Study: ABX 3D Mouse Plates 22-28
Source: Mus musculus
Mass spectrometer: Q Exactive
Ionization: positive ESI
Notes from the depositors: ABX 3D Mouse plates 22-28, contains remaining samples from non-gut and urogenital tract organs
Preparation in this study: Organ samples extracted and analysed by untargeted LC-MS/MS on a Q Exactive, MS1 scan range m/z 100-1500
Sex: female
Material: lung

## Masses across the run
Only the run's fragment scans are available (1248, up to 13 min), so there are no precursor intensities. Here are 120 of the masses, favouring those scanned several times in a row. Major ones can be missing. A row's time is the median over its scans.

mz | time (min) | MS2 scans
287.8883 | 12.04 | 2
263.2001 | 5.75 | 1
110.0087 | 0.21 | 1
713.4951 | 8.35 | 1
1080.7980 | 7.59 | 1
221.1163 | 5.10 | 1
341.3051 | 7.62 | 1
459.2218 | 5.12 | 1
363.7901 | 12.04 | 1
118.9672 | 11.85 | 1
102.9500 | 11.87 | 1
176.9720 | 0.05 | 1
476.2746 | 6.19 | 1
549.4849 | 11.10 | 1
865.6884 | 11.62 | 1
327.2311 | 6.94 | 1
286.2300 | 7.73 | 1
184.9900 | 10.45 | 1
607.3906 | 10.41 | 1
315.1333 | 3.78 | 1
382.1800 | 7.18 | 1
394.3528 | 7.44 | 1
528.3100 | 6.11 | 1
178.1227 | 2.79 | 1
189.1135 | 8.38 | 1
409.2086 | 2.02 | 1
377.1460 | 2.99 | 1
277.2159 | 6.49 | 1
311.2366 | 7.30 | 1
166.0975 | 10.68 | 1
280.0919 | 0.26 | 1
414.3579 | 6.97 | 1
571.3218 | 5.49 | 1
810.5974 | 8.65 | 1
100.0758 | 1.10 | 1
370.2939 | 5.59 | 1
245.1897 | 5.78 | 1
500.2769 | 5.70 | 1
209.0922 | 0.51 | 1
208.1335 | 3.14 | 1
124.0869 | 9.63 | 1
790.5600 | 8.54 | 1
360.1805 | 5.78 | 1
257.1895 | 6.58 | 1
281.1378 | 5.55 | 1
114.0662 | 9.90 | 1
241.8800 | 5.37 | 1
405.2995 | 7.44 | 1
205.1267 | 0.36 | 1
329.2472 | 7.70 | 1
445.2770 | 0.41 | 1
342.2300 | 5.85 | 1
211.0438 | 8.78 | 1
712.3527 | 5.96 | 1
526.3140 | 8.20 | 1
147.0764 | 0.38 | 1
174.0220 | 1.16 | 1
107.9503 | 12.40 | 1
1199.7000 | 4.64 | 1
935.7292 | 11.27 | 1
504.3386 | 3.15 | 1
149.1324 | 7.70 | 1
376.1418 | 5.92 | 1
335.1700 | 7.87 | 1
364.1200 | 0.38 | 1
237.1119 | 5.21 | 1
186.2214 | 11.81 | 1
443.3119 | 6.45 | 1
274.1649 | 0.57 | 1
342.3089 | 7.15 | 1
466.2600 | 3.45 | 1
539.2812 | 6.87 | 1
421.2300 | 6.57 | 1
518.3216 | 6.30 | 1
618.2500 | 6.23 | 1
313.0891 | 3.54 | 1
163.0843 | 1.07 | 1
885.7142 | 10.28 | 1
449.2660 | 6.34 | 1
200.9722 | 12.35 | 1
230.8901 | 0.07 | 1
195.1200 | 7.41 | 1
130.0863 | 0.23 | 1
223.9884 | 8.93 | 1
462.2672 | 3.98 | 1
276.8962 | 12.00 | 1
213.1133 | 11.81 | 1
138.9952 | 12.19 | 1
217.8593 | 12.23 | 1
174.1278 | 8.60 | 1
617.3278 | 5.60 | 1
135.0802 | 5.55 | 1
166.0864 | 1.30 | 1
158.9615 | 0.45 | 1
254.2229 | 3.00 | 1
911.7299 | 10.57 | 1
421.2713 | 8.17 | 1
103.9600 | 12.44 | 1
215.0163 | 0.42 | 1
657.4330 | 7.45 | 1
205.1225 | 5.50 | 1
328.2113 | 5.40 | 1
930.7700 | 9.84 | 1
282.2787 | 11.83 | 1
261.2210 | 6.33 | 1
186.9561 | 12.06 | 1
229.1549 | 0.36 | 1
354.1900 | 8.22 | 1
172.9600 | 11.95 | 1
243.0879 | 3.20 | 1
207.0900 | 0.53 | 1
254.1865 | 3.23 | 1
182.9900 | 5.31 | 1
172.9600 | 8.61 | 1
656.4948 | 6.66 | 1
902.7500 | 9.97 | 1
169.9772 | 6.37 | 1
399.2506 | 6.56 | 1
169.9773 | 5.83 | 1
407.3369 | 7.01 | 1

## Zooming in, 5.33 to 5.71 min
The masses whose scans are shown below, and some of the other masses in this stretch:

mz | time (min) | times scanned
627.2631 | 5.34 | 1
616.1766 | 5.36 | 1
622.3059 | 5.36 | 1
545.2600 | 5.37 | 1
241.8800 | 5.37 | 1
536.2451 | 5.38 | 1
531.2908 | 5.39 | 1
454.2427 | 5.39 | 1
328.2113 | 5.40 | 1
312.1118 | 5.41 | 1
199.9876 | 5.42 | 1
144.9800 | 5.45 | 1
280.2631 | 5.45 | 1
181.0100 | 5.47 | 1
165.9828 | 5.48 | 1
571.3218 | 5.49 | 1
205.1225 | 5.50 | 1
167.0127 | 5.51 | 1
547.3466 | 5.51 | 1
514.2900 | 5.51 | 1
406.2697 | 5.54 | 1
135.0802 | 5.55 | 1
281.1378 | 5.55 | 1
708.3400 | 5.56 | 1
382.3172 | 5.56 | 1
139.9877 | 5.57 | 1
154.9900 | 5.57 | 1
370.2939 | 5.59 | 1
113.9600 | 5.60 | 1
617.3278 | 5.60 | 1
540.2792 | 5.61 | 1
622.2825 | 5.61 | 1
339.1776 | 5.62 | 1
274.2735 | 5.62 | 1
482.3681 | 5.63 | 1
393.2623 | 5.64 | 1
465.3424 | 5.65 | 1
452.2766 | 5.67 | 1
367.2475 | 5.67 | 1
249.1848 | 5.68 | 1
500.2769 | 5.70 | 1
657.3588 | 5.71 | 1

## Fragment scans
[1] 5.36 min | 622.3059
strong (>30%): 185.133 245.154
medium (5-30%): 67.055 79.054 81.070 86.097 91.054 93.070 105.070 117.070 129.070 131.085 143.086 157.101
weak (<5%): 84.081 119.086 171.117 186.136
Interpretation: Best ion formula, uncertain: C28H48NO14+. Estimated probability 0.76.
Candidates for C28H44O14 [M+NH4]+, with the chance of each:
  C=C(C(=O)OC)C1CCC2(C)C(OC3OC(CO)C(O)C(O)C3O)CCC(=C)C2C1OC1OC(CO)C(O)C(O)C1O (in silico): 0.07
  C=C(C(=O)OC)C1CCC2(C)C(OC3OC(CO)C(OC4OC(CO)C(O)C(O)C4O)C(O)C3O)CCC(=C)C2C1O (in silico): 0.03
  other: 0.90
Annotated peaks:
  m/z 67.055 C5H7+
  m/z 79.054 C6H7+
  m/z 81.070 C6H9+
  m/z 91.054 C7H7+
  m/z 93.070 C7H9+
  m/z 105.070 C8H9+
  m/z 117.070 C9H9+
  m/z 119.086 C9H11+
  m/z 129.070 C10H9+
  m/z 131.085 C10H11+
  m/z 143.086 C11H11+
  m/z 157.101 C12H13+
  m/z 171.117 C13H15+
  m/z 185.133 C14H17+
  m/z 245.154 C16H21O2+

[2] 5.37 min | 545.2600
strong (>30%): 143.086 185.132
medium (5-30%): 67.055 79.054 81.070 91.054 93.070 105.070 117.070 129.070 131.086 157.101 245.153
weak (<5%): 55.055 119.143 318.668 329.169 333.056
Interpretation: Candidate ion formulas, none certain: C26H41O12+ 0.68; C27H37N4O8+ 0.08. Under C26H41O12+: fragments: 245.153 C16H21O2+, 185.132 C14H17+, 157.101 C12H13+, 143.086 C11H11+, 131.086 C10H11+, 129.070 C10H9+, 117.070 C9H9+, 105.070 C8H9+, 93.070 C7H9+, 91.054 C7H7+, 81.070 C6H9+, 79.054 C6H7+, 67.055 C5H7+, 55.055 C4H7+. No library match.

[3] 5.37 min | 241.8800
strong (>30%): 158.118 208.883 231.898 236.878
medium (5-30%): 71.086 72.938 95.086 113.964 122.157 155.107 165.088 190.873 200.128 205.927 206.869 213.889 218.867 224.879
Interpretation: Likely inorganic or metal-containing ion. Estimated probability 0.80.

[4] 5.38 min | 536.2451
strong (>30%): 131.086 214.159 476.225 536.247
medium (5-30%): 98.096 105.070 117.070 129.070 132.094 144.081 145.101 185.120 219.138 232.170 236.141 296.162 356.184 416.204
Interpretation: Losses from the precursor: C2H4O2 to 476.225, C6H12O6 to 356.184. Small ions: 145.101 C11H13+, 144.081 C10H10N+, 131.086 C10H11+, 129.070 C10H9+, 117.070 C9H9+, 105.070 C8H9+, 98.096 C6H12N+. Candidate ion formulas, none certain: C22H38N3O12+ 0.12. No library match.

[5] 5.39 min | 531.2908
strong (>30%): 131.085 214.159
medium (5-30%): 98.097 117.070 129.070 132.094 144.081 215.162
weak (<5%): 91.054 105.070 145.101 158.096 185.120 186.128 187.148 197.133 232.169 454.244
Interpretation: Small ions: 144.081 C10H10N+, 131.085 C10H11+, 129.070 C10H9+, 117.070 C9H9+, 98.097 C6H12N+. Candidate ion formulas, none certain: C25H43N2O10+ 0.46. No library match.

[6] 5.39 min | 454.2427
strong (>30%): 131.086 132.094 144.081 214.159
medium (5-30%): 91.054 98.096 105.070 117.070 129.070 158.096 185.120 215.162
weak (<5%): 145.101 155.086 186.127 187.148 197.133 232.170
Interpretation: Candidate ion formulas, none certain: C23H36NO8+ 0.74. Under C23H36NO8+: assigned ions: 232.170 C15H22NO+, 214.159 C15H20N+, 197.133 C15H17+, 158.096 C11H12N+, 145.101 C11H13+, 131.086 C10H11+, 129.070 C10H9+, 117.070 C9H9+, 105.070 C8H9+, 91.054 C7H7+. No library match.

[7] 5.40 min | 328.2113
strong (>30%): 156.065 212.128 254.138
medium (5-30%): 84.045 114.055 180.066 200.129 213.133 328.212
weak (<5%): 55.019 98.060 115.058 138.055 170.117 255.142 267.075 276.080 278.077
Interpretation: Best ion formula, uncertain: C17H30NO5+. Estimated probability 0.60.
Annotated peaks:
  m/z 84.045 C4H6NO+
  m/z 114.055 C5H8NO2+
  m/z 156.065 C7H10NO3+
  m/z 180.066 C9H10NO3+
  m/z 200.129 C10H18NO3+
  m/z 212.128 C11H18NO3+
  m/z 254.138 C13H20NO4+ (loss of C4H10O)
  m/z 328.212 C17H30NO5+ (precursor)

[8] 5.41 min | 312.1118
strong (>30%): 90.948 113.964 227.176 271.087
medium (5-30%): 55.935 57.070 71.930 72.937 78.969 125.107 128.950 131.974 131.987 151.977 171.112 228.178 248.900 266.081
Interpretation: Likely iron adduct ion: FeC13H24N2O3+. A better scan would help confirm this. Estimated probability 0.76.

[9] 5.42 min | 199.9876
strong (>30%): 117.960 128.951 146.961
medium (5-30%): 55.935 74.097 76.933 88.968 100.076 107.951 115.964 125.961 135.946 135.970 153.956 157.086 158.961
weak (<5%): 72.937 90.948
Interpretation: Likely inorganic or metal-containing ion. Estimated probability 0.80.

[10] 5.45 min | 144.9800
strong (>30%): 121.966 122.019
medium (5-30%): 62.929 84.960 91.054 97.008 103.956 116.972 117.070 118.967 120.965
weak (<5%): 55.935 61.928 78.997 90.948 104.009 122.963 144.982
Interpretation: Likely inorganic or metal-containing ion. Estimated probability 0.80.

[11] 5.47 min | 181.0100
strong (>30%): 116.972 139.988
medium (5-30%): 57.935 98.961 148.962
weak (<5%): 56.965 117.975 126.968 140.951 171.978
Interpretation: Likely inorganic or metal-containing ion. Estimated probability 0.80.

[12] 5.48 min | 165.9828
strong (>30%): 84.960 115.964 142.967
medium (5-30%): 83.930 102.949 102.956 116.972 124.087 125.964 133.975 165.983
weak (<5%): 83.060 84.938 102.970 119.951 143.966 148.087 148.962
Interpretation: Likely inorganic or metal-containing ion. Estimated probability 0.80.

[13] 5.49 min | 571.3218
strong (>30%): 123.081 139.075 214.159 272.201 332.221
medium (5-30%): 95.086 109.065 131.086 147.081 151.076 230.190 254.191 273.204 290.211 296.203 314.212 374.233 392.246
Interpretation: Best ion formula, uncertain: C28H47N2O10+. Estimated probability 0.60.
Annotated peaks:
  m/z 95.086 C7H11+
  m/z 109.065 C7H9O+
  m/z 123.081 C8H11O+
  m/z 131.086 C10H11+
  m/z 139.075 C8H11O2+
  m/z 147.081 C10H11O+
  m/z 151.076 C9H11O2+
  m/z 214.159 C15H20N+
  m/z 230.190 C16H24N+
  m/z 254.191 C18H24N+
  m/z 272.201 C18H26NO+
  m/z 290.211 C18H28NO2+
  m/z 314.212 C20H28NO2+
  m/z 332.221 C20H30NO3+
  m/z 374.233 C22H32NO4+
  m/z 392.246 C25H32N2O2+•

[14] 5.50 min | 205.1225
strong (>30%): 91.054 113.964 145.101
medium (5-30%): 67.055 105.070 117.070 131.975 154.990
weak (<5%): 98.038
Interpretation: Composition C13H17O2+; not identified further. Estimated probability 0.99.
Annotated peaks:
  m/z 67.055 C5H7+
  m/z 91.054 C7H7+
  m/z 105.070 C8H9+
  m/z 117.070 C9H9+ (loss of C4H8O2)
  m/z 145.101 C11H13+ (loss of C2H4O2)

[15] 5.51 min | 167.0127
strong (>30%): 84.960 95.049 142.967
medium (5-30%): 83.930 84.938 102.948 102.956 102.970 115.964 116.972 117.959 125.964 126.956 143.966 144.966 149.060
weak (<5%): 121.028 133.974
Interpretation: Likely inorganic or metal-containing ion. Estimated probability 0.80.

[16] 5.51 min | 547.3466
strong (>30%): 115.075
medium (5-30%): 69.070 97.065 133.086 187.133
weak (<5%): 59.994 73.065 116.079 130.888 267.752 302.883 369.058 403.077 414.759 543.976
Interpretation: Candidate ion formulas, none certain: C28H51O10+ 0.61. Top candidate: [M+H]+ of C28H50O10. Under C28H51O10+: assigned ions: 187.133 C10H19O3+, 133.086 C6H13O3+, 115.075 C6H11O2+, 97.065 C6H9O+, 69.070 C5H9+. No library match.

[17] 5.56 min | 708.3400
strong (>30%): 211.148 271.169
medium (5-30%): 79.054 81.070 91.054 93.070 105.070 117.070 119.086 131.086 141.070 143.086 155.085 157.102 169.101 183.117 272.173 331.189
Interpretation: C32H54NO16+; most likely C32H50O16 as [M+NH4]+. No structure assigned. Estimated probability 0.84.
Annotated peaks:
  m/z 79.054 C6H7+
  m/z 81.070 C6H9+
  m/z 91.054 C7H7+
  m/z 93.070 C7H9+
  m/z 105.070 C8H9+
  m/z 117.070 C9H9+
  m/z 119.086 C9H11+
  m/z 131.086 C10H11+
  m/z 141.070 C11H9+
  m/z 143.086 C11H11+
  m/z 155.085 C12H11+
  m/z 157.102 C12H13+
  m/z 169.101 C13H13+
  m/z 183.117 C14H15+
  m/z 211.148 C16H19+
  m/z 271.169 C18H23O2+
  m/z 331.189 C20H27O4+

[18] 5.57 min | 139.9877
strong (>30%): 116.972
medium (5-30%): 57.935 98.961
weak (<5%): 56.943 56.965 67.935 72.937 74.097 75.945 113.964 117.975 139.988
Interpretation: Likely inorganic or metal-containing ion. A better scan would help confirm this. Estimated probability 0.78.

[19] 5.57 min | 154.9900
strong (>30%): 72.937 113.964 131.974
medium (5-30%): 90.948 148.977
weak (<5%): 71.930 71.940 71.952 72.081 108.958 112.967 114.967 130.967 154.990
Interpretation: Likely inorganic or metal-containing ion. Estimated probability 0.80.

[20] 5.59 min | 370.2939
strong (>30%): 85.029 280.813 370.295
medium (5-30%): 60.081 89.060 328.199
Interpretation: C21H40NO4+; most likely C21H40NO4 as [M]+. No structure assigned. Estimated probability 0.79. Likely class: Fatty Acyls.
Annotated peaks:
  m/z 60.081 C3H10N+
  m/z 85.029 C4H5O2+
  m/z 370.295 C21H40NO4+ (precursor)

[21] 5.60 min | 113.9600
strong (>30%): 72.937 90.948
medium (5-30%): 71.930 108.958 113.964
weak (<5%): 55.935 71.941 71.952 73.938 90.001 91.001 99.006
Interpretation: Likely inorganic or metal-containing ion. Estimated probability 0.80.

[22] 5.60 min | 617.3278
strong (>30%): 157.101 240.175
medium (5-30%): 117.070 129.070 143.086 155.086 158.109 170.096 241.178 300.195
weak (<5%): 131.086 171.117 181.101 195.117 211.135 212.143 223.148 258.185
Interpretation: Small ions: 170.096 C12H12N+, 157.101 C12H13+, 155.086 C12H11+, 143.086 C11H11+, 129.070 C10H9+, 117.070 C9H9+. Candidate ion formulas, none certain: C29H49N2O12+ 0.25. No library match.

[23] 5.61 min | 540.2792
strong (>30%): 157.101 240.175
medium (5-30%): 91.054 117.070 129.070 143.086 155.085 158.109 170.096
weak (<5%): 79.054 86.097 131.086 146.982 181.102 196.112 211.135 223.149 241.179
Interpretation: Candidate ion formulas, none certain: C27H42NO10+ 0.65. Under C27H42NO10+: assigned ions: 240.175 C17H22N+, 170.096 C12H12N+, 157.101 C12H13+, 155.085 C12H11+, 143.086 C11H11+, 129.070 C10H9+, 117.070 C9H9+, 91.054 C7H7+. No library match.

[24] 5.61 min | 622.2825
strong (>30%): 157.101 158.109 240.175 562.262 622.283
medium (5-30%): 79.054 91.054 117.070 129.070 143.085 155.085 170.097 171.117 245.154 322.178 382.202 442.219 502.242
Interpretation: Losses from the precursor: C2H4O2 to 562.262, C6H12O6 to 442.219. Small ions: 171.117 C13H15+, 170.097 C12H12N+, 157.101 C12H13+, 155.085 C12H11+, 143.085 C11H11+, 129.070 C10H9+, 117.070 C9H9+, 91.054 C7H7+, 79.054 C6H7+. No confident formula. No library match.

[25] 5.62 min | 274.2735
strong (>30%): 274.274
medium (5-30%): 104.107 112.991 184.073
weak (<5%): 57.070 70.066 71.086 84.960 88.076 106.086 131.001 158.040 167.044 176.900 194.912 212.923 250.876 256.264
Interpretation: Losses from the precursor: H2O to 256.264. Small ions: 106.086 C4H12NO2+, 104.107 C5H14NO+, 88.076 C4H10NO+, 71.086 C5H11+, 70.066 C4H8N+, 57.070 C4H9+. Possible markers: 104.107 (choline), 70.066 (proline immonium). No confident formula. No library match.

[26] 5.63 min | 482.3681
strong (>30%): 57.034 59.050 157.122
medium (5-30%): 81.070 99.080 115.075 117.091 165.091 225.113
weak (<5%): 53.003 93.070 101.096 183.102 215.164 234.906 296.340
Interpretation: C24H52NO8+; most likely C24H48O8 as [M+NH4]+. No structure assigned. Estimated probability 0.87. Likely class: Organooxygen compounds.
Candidates for C24H48O8 [M+NH4]+, with the chance of each:
  C=CCOCC(C)OCC(C)OCC(C)OCC(C)OCC(C)OCC(C)OCC(C)O (in silico): 0.22
  other: 0.78
Annotated peaks:
  m/z 57.034 C3H5O+
  m/z 59.050 C3H7O+
  m/z 81.070 C6H9+
  m/z 99.080 C6H11O+
  m/z 115.075 C6H11O2+
  m/z 117.091 C6H13O2+
  m/z 157.122 C9H17O2+
  m/z 165.091 C10H13O2+
  m/z 225.113 C12H17O4+

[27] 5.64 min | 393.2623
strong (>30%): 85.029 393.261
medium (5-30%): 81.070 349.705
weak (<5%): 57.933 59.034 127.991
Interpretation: Small ions: 85.029 C4H5O2+, 81.070 C6H9+. Candidate ion formulas, none certain: C23H37O5+ 0.09. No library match.

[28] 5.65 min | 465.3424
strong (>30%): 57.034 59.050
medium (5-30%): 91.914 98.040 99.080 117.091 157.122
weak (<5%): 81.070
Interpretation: Appears at about the same time as scan 26, and the two masses fit one molecule, C24H48O8, as [M+NH4]+ there and [M+H]+ here. That would make the ion C24H49O8+.
Candidates, with the chance of each:
  CCC(C)(C)C(=O)OCC(C)OCC(C)OCC(C)OCC(C)OCC(C)OCC(C)O as [M+H]+: 0.06
  PPG (8), CC(O)COC(C)COC(C)COC(C)COC(C)COC(C)COC(C)COC(C)CO as [M+H-H2O]+: 0.05
  other: 0.89
Annotated peaks:
  m/z 57.034 C3H5O+
  m/z 59.050 C3H7O+
  m/z 81.070 C6H9+
  m/z 99.080 C6H11O+
  m/z 117.091 C6H13O2+
  m/z 157.122 C9H17O2+

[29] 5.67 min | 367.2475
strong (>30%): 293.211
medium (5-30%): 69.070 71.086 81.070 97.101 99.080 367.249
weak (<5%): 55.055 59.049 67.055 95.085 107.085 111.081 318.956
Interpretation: Composition C21H35O5+; not identified further. A better scan would help confirm this. Estimated probability 0.96.
Annotated peaks:
  m/z 59.049 C3H7O+
  m/z 69.070 C5H9+
  m/z 71.086 C5H11+
  m/z 81.070 C6H9+
  m/z 97.101 C7H13+
  m/z 99.080 C6H11O+
  m/z 293.211 C18H29O3+ (loss of C3H6O2)
  m/z 367.249 C21H35O5+ (precursor)

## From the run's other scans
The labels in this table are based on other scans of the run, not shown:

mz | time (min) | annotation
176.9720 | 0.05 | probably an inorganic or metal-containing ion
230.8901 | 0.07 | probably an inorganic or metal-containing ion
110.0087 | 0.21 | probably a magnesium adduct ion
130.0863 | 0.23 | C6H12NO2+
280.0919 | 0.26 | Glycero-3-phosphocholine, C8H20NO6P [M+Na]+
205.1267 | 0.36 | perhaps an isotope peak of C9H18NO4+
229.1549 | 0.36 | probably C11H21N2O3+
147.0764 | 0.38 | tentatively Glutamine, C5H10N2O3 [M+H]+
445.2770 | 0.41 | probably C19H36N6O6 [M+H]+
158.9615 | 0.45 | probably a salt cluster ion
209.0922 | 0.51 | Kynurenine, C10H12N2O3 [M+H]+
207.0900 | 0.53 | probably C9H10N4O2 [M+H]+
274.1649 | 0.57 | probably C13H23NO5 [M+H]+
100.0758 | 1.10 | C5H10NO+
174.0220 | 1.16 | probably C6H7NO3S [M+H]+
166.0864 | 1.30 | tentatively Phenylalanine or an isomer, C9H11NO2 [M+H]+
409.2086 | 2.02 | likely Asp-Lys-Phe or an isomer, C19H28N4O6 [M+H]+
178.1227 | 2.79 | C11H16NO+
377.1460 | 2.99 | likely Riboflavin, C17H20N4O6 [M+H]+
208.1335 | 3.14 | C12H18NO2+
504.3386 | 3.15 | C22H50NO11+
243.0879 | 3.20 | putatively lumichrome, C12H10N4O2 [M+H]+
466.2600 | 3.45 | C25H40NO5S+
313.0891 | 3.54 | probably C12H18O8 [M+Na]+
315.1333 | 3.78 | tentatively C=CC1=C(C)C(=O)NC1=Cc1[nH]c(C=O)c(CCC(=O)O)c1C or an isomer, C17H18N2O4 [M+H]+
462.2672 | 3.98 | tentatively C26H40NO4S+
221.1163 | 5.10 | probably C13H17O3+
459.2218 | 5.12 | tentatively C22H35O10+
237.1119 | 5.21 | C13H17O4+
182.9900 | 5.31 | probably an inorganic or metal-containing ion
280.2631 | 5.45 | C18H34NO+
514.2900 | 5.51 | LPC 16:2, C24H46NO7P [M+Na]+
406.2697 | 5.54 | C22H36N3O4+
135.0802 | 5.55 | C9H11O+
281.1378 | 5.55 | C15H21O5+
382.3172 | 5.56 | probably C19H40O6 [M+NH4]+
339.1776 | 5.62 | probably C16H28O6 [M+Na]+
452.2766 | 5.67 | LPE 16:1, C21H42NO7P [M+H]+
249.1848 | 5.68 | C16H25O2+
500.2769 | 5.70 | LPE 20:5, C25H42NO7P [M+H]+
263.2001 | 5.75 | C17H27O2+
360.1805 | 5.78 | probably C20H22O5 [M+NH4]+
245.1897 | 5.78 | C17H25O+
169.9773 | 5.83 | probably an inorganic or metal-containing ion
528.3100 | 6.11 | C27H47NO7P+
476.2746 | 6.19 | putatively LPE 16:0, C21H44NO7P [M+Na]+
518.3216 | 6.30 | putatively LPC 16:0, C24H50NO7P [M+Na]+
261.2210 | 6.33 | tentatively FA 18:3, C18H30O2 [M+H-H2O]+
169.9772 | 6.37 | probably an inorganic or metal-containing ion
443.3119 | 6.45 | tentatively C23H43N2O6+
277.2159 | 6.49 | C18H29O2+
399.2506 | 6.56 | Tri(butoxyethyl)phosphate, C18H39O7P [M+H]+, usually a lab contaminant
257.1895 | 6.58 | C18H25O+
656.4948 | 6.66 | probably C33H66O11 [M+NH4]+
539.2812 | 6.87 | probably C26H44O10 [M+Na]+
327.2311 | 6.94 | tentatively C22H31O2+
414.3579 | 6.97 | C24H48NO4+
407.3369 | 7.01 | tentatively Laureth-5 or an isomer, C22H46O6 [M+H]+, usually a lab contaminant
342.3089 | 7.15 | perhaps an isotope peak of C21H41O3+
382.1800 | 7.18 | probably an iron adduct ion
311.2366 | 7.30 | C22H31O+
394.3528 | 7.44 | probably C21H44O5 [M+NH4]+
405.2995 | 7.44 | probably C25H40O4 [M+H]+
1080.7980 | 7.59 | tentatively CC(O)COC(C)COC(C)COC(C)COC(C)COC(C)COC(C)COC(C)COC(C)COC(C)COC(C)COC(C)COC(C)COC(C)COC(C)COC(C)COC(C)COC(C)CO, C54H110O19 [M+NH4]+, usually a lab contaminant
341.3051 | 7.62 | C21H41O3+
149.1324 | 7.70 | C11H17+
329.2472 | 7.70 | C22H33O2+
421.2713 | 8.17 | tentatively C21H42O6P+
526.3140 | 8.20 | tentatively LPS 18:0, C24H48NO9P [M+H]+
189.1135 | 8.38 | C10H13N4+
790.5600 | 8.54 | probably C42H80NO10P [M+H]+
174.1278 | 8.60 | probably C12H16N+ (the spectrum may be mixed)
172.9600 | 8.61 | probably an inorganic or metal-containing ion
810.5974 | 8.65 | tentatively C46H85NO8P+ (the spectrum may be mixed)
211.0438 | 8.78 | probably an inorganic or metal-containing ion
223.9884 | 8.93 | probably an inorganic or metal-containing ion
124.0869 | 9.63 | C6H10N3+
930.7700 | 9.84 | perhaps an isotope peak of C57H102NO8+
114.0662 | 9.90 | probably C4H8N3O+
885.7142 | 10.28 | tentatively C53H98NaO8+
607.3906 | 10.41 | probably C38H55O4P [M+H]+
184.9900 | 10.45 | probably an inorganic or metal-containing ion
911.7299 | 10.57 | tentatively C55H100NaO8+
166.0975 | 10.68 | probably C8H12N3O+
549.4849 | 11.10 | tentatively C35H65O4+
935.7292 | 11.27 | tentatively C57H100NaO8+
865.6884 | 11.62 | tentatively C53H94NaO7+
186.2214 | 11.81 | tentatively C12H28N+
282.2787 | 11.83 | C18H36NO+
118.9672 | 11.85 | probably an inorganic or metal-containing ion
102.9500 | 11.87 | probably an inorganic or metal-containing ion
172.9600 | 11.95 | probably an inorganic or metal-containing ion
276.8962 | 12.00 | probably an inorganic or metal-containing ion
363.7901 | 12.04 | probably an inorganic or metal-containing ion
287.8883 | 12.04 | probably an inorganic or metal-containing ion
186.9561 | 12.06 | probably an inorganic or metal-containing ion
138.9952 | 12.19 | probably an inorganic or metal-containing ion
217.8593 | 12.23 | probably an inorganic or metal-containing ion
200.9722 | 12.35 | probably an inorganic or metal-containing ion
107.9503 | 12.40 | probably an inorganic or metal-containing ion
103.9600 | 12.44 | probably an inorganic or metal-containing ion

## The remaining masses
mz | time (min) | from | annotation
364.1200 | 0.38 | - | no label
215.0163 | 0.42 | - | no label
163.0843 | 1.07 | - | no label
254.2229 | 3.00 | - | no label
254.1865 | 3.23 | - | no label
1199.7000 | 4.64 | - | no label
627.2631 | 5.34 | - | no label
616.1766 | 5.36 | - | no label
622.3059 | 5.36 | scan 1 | tentatively C28H48NO14+
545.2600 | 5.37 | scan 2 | no label
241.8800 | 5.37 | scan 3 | probably an inorganic or metal-containing ion
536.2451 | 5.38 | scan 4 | no label
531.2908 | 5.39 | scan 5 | no label
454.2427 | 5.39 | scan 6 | no label
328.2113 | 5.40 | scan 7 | tentatively C17H30NO5+
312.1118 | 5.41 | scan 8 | probably an iron adduct ion
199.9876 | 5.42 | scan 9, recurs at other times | probably an inorganic or metal-containing ion (perhaps background, or a peak's tail)
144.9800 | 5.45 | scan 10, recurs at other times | probably an inorganic or metal-containing ion (perhaps background, or a peak's tail)
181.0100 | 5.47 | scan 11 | probably an inorganic or metal-containing ion
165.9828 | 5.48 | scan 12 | probably an inorganic or metal-containing ion
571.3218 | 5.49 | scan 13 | tentatively C28H47N2O10+
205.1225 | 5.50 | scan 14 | C13H17O2+
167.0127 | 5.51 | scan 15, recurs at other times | probably an inorganic or metal-containing ion (perhaps background, or a peak's tail)
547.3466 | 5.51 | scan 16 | no label
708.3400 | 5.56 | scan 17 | probably C32H50O16 [M+NH4]+
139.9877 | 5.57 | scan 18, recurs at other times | probably an inorganic or metal-containing ion (perhaps background, or a peak's tail)
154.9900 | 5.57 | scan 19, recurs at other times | probably an inorganic or metal-containing ion (perhaps background, or a peak's tail)
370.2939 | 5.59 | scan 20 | probably C21H40NO4 [M]+
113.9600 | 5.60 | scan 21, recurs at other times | probably an inorganic or metal-containing ion (perhaps background, or a peak's tail)
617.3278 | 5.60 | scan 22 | no label
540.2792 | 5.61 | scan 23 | no label
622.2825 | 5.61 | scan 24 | no label
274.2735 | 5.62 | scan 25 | no label
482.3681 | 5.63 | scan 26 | probably C24H48O8 [M+NH4]+
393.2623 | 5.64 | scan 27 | no label
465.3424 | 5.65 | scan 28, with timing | probably [M+H]+ of the molecule that gives 482.3681 (C24H48O8)
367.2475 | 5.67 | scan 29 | probably C21H35O5+
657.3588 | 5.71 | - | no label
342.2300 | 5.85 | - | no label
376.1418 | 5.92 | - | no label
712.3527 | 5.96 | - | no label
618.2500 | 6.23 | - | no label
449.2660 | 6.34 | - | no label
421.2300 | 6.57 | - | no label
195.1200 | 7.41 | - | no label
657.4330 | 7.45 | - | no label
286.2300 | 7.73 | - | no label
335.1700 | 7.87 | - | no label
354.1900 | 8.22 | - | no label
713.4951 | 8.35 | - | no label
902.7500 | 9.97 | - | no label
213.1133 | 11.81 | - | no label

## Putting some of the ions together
- At 5.63 min, 2 masses probably come from one molecule, C24H48O8: 482.3681 [M+NH4]+ and 465.3424 [M+H]+.